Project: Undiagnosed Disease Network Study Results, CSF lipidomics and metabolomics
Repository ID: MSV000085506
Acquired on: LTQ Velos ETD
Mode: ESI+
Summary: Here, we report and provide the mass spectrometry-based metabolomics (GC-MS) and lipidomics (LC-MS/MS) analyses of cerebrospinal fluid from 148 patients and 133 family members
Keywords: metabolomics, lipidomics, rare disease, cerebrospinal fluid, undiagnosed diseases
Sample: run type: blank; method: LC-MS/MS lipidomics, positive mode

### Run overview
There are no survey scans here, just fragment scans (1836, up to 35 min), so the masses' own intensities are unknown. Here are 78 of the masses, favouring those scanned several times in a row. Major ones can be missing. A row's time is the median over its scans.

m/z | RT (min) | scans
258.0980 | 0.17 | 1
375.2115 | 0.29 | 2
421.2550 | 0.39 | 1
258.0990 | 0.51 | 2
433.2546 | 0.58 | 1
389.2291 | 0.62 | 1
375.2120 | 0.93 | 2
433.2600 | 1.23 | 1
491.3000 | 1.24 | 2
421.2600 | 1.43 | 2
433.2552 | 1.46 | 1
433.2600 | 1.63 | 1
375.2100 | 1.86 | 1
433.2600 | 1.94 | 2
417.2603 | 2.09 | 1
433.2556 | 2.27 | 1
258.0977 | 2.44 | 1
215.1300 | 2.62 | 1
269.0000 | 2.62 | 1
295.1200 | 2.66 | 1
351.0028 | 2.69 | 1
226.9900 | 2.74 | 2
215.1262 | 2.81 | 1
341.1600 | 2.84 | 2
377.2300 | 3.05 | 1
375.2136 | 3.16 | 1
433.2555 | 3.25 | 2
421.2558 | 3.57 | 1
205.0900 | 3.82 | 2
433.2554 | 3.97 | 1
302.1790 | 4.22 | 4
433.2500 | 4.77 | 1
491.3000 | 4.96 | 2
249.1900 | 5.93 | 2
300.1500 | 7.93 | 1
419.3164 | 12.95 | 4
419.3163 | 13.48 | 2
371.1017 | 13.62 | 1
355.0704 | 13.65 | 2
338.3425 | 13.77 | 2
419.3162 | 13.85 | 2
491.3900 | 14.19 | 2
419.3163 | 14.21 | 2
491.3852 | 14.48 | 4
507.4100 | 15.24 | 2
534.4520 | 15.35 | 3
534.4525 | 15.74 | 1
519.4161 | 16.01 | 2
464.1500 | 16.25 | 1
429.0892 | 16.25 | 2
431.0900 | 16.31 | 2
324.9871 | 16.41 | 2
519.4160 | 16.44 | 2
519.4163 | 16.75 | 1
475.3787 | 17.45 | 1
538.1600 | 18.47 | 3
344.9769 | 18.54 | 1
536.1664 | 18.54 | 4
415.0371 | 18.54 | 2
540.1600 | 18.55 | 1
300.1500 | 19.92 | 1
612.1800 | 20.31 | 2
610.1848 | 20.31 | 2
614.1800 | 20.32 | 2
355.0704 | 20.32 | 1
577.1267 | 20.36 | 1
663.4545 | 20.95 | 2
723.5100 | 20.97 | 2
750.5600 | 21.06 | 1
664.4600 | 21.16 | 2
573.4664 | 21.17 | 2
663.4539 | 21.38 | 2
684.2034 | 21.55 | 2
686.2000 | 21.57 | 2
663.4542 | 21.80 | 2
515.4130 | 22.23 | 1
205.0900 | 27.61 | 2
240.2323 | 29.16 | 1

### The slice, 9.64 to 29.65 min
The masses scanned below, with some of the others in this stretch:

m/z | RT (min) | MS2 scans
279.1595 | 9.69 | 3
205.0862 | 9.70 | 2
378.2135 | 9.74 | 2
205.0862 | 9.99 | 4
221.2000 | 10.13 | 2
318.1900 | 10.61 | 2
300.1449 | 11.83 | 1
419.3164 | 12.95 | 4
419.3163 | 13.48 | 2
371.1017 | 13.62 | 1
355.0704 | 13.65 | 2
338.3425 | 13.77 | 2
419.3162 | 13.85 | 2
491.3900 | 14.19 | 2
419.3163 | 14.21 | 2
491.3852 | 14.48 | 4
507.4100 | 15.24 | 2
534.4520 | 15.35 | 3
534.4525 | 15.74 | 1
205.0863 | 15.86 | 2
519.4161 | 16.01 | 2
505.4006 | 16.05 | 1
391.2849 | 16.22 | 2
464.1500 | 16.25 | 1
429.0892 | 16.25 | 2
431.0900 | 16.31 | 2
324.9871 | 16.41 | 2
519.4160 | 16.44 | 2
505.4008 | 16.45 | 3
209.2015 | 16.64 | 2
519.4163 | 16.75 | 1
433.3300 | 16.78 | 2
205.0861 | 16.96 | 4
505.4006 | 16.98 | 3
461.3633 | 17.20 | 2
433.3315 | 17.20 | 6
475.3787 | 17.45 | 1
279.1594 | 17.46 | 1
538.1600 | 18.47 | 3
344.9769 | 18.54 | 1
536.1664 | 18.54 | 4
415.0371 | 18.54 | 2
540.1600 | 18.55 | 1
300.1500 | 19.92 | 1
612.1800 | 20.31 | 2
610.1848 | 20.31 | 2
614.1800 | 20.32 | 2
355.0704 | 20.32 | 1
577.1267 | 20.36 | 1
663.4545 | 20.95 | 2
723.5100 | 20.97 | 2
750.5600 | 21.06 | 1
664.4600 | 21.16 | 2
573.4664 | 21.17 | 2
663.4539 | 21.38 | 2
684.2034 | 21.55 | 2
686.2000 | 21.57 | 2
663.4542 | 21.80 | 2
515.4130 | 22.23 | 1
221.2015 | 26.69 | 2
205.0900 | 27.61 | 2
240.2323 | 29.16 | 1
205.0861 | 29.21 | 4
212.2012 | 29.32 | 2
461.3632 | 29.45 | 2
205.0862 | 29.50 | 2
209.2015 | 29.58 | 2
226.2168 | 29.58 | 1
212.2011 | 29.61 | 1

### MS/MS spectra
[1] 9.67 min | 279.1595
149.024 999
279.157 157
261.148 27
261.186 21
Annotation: Ion C16H23O4+, likely [M+H]+ of C16H22O4; structure open.
Peak assignments:
- 149.024 = C8H5O3+ (loss of C8H18O)
- 279.157 = C16H23O4+ (precursor)

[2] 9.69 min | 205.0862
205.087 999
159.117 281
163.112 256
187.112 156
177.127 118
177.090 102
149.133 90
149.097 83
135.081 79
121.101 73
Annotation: Tentative composition C12H13O3+. A better scan would help confirm this.

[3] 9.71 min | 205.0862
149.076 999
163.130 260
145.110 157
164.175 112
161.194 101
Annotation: Tentative composition C12H13O3+. A better scan would help confirm this. Some main peaks are unassigned, so the spectrum may be mixed.

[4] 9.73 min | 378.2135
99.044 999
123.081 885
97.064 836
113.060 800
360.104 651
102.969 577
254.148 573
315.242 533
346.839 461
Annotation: Tentative composition C17H32NO8+. This spectrum alone may not be enough to confirm it.
Ranked candidates for C17H28O8 [M+NH4]+:
- C(OCC(COCC1CO1)(COCC1CO1)COCC1CO1)C1CO1 20%
- CCC(=O)OCC(COC(=O)CC)(COC(=O)CC)COC(=O)CC 3%
- something else 77%
Peak assignments:
- 97.064 = C6H9O+
- 99.044 = C5H7O2+
- 113.060 = C6H9O2+
- 123.081 = C8H11O+

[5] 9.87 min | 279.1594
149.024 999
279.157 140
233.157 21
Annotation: Ion C16H23O4+, likely [M+H]+ of C16H22O4; structure open.
Peak assignments:
- 149.024 = C8H5O3+ (loss of C8H18O)
- 279.157 = C16H23O4+ (precursor)

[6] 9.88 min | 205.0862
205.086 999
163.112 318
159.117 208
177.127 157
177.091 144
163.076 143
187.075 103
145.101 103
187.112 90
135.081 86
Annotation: Tentative composition C12H13O3+. A better scan would help confirm this.

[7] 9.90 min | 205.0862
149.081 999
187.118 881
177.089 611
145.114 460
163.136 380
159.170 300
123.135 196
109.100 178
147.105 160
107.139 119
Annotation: Tentative composition C12H13O3+. A better scan would help confirm this. Some main peaks are unassigned, so the spectrum may be mixed.

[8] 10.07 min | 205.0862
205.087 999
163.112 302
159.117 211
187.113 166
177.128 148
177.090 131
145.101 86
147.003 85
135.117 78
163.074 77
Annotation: Tentative composition C12H13O3+. A better scan would help confirm this.

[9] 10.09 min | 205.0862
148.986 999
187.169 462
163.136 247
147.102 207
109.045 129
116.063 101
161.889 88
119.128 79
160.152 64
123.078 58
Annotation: Tentative composition C12H13O3+. A better scan would help confirm this. Some main peaks are unassigned, so the spectrum may be mixed.

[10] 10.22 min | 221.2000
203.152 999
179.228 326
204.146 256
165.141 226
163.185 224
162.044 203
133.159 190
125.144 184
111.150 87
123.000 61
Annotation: Tentative composition C14H25N2+. A better scan would help confirm this.

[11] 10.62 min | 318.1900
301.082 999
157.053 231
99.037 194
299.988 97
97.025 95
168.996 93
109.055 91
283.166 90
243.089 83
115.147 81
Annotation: Ion formula C15H28NO6+; adduct and structure open. A better scan would help confirm this. Some main peaks are unassigned, so the spectrum may be mixed.

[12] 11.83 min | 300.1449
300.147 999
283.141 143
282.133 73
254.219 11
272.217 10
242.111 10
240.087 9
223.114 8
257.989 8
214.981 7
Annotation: Ranked ion formulas (unconfirmed): C14H22NO6+ 0.72. Top candidate: [M+H]+ of C14H21NO6. Under C14H22NO6+: assigned product ions: 282.133 C14H20NO5+, 240.087 C11H14NO5+. Precursor loses H2O to 282.133.

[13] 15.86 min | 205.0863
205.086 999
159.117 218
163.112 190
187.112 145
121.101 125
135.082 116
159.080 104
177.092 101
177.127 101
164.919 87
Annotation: Tentative composition C12H13O3+. A better scan would help confirm this.

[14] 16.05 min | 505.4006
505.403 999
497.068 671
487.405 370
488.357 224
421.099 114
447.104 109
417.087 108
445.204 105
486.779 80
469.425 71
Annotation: Tentative composition C30H53N2O4+. A better scan would help confirm this.

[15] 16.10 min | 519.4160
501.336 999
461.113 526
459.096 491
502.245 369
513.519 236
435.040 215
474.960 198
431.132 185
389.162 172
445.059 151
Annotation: Tentative composition C31H55N2O4+. A better scan would help confirm this.

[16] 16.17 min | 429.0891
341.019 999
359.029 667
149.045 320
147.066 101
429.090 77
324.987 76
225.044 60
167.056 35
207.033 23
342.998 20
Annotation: Likely siloxane background ion.

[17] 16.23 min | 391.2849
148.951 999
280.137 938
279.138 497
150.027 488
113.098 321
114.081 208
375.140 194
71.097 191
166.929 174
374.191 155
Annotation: Tentative composition C24H39O4+. Some main peaks are unassigned, so the spectrum may be mixed.

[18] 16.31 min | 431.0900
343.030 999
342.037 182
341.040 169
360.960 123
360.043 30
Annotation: Likely inorganic or metal-containing ion. A better scan would help confirm this.

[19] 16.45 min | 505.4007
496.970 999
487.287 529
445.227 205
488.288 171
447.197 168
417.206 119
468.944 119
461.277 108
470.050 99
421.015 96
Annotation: Tentative composition C30H53N2O4+. A better scan would help confirm this. Some main peaks are unassigned, so the spectrum may be mixed.

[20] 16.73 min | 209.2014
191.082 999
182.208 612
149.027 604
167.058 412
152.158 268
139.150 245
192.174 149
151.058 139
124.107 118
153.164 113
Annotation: Precursor loses NH3 to 192.174. By mass alone: 153.164 C11H21+.

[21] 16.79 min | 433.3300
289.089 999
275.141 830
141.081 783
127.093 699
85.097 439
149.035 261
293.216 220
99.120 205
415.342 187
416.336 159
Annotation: Tentative composition C27H45O4+. A better scan would help confirm this. Some main peaks are unassigned, so the spectrum may be mixed.

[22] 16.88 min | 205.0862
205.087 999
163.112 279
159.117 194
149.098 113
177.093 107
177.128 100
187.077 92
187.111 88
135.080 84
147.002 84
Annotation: Ion formula C12H13O3+; adduct and structure open. A better scan would help confirm this.

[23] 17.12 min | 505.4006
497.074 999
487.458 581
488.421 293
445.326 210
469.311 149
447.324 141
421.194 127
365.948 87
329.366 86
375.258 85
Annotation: Tentative composition C30H53N2O4+. A better scan would help confirm this. Some main peaks are unassigned, so the spectrum may be mixed.

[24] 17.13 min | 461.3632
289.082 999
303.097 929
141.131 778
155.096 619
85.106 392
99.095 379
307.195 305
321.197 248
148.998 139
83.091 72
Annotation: Tentative composition C29H49O4+. A better scan would help confirm this. Some main peaks are unassigned, so the spectrum may be mixed.

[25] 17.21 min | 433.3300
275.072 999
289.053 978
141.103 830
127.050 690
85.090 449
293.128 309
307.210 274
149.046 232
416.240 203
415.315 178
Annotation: Tentative composition C27H45O4+. A better scan would help confirm this. Some main peaks are unassigned, so the spectrum may be mixed.

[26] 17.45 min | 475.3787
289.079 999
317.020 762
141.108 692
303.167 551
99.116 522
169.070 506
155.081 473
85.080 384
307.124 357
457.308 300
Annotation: Ion formula C30H51O4+; adduct and structure open. A better scan would help confirm this. Some main peaks are unassigned, so the spectrum may be mixed.

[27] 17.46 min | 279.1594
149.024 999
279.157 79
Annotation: Ion C16H23O4+, likely [M+H]+ of C16H22O4; structure open. A better scan would help confirm this.
Ranked candidates for C16H22O4 [M+H]+:
- Diisobutyl phthalate, CC(C)COC(=O)c1ccccc1C(=O)OCC(C)C 19%
- Dibutyl phthalate, CCCCOC(=O)c1ccccc1C(=O)OCCCC 6%
- Octyl hydrogen phthalate, CCCCCCCCOC(=O)c1ccccc1C(=O)O 5%
- something else 70%
Peak assignments:
- 149.024 = C8H5O3+ (loss of C8H18O)
- 279.157 = C16H23O4+ (precursor)

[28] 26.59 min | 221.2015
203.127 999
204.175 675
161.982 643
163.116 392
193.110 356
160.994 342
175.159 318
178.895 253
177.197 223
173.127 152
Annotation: Precursor loses NH3 to 204.175, C2H6O to 175.159.

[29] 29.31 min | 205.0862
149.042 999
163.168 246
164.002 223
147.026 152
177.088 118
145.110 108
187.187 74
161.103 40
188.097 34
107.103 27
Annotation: Tentative composition C12H13O3+. A better scan would help confirm this. Some main peaks are unassigned, so the spectrum may be mixed.

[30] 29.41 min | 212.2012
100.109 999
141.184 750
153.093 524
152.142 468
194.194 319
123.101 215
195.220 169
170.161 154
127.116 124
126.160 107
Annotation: Tentative composition C13H26NO+. Some main peaks are unassigned, so the spectrum may be mixed.

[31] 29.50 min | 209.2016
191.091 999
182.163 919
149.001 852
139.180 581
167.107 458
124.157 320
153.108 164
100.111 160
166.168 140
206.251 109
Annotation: Tentative composition C13H25N2+. A better scan would help confirm this.

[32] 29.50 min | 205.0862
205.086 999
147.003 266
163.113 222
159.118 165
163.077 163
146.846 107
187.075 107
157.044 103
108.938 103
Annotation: Tentative composition C12H13O3+. A better scan would help confirm this.

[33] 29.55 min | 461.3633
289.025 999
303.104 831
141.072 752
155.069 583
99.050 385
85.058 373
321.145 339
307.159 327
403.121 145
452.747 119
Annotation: Tentative composition C29H49O4+. This ion alone may not settle the call. Some main peaks are unassigned, so the spectrum may be mixed.

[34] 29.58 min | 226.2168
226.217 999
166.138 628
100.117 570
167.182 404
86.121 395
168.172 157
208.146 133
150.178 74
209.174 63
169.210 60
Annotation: Tentative composition C14H28NO+. A better scan would help confirm this. Some main peaks are unassigned, so the spectrum may be mixed.

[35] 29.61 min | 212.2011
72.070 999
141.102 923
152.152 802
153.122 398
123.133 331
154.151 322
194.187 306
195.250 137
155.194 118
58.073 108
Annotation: Tentative composition C13H26NO+. Some main peaks are unassigned, so the spectrum may be mixed.

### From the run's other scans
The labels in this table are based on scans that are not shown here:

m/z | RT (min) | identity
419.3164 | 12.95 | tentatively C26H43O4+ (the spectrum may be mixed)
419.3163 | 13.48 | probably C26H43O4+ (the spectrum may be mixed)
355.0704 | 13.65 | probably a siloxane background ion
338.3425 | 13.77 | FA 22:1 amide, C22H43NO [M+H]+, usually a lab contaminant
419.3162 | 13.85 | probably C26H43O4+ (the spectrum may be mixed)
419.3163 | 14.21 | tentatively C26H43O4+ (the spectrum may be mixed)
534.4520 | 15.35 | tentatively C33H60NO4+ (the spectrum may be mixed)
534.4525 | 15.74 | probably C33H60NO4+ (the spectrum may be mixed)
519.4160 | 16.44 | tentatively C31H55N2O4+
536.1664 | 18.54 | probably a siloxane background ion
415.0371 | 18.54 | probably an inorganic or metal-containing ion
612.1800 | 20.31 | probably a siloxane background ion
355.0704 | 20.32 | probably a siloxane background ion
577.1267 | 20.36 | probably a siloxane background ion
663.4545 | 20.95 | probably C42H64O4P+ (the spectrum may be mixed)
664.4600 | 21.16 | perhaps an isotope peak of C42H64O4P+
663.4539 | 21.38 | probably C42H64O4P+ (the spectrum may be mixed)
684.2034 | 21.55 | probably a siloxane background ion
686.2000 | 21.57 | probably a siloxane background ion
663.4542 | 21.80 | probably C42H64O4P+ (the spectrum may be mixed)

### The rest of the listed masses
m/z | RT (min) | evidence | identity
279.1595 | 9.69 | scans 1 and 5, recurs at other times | probably C16H22O4 [M+H]+ (perhaps background, or a peak's tail)
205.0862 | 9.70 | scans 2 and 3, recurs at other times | tentatively C12H13O3+ (perhaps background, or a peak's tail)
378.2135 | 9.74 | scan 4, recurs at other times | tentatively C17H32NO8+ (perhaps background, or a peak's tail)
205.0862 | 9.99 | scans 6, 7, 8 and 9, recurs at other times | tentatively C12H13O3+ (perhaps background, or a peak's tail)
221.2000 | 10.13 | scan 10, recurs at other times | tentatively C14H25N2+ (perhaps background, or a peak's tail)
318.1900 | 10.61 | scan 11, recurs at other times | probably C15H28NO6+ (the spectrum may be mixed) (perhaps background, or a peak's tail)
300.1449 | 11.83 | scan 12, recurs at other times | no label (perhaps background, or a peak's tail)
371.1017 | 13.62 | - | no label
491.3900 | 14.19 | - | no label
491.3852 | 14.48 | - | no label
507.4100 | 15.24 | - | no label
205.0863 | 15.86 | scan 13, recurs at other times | tentatively C12H13O3+ (perhaps background, or a peak's tail)
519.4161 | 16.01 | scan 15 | tentatively C31H55N2O4+
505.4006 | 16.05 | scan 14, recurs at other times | tentatively C30H53N2O4+ (perhaps background, or a peak's tail)
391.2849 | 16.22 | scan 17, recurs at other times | tentatively C24H39O4+ (the spectrum may be mixed) (perhaps background, or a peak's tail)
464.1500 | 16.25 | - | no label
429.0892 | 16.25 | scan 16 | probably a siloxane background ion
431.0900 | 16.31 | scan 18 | probably an inorganic or metal-containing ion
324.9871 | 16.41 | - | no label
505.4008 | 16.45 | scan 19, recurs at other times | tentatively C30H53N2O4+ (the spectrum may be mixed) (perhaps background, or a peak's tail)
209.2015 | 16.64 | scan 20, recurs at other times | no label (perhaps background, or a peak's tail)
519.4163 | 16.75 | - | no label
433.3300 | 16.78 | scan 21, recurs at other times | tentatively C27H45O4+ (the spectrum may be mixed) (perhaps background, or a peak's tail)
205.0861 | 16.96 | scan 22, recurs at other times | probably C12H13O3+ (perhaps background, or a peak's tail)
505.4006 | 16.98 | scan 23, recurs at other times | tentatively C30H53N2O4+ (the spectrum may be mixed) (perhaps background, or a peak's tail)
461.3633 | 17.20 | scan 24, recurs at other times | tentatively C29H49O4+ (the spectrum may be mixed) (perhaps background, or a peak's tail)
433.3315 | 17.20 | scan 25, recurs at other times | tentatively C27H45O4+ (the spectrum may be mixed) (perhaps background, or a peak's tail)
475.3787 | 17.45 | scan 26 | probably C30H51O4+ (the spectrum may be mixed)
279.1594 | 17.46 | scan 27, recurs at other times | probably C16H22O4 [M+H]+ (perhaps background, or a peak's tail)
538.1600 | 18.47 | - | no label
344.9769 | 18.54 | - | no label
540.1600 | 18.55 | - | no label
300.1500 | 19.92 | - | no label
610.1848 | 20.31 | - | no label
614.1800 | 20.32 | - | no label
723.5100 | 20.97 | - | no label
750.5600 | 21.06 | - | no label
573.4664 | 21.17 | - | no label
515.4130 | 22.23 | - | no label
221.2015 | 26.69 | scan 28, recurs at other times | no label (perhaps background, or a peak's tail)
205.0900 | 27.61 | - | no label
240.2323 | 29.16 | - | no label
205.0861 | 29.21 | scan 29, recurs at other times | tentatively C12H13O3+ (the spectrum may be mixed) (perhaps background, or a peak's tail)
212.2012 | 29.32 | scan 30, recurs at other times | tentatively C13H26NO+ (the spectrum may be mixed) (perhaps background, or a peak's tail)
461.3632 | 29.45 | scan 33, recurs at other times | tentatively C29H49O4+ (the spectrum may be mixed) (perhaps background, or a peak's tail)
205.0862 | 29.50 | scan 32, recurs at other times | tentatively C12H13O3+ (perhaps background, or a peak's tail)
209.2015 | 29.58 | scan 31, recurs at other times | tentatively C13H25N2+ (perhaps background, or a peak's tail)
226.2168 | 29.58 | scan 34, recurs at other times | tentatively C14H28NO+ (the spectrum may be mixed) (perhaps background, or a peak's tail)
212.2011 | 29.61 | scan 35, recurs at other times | tentatively C13H26NO+ (the spectrum may be mixed) (perhaps background, or a peak's tail)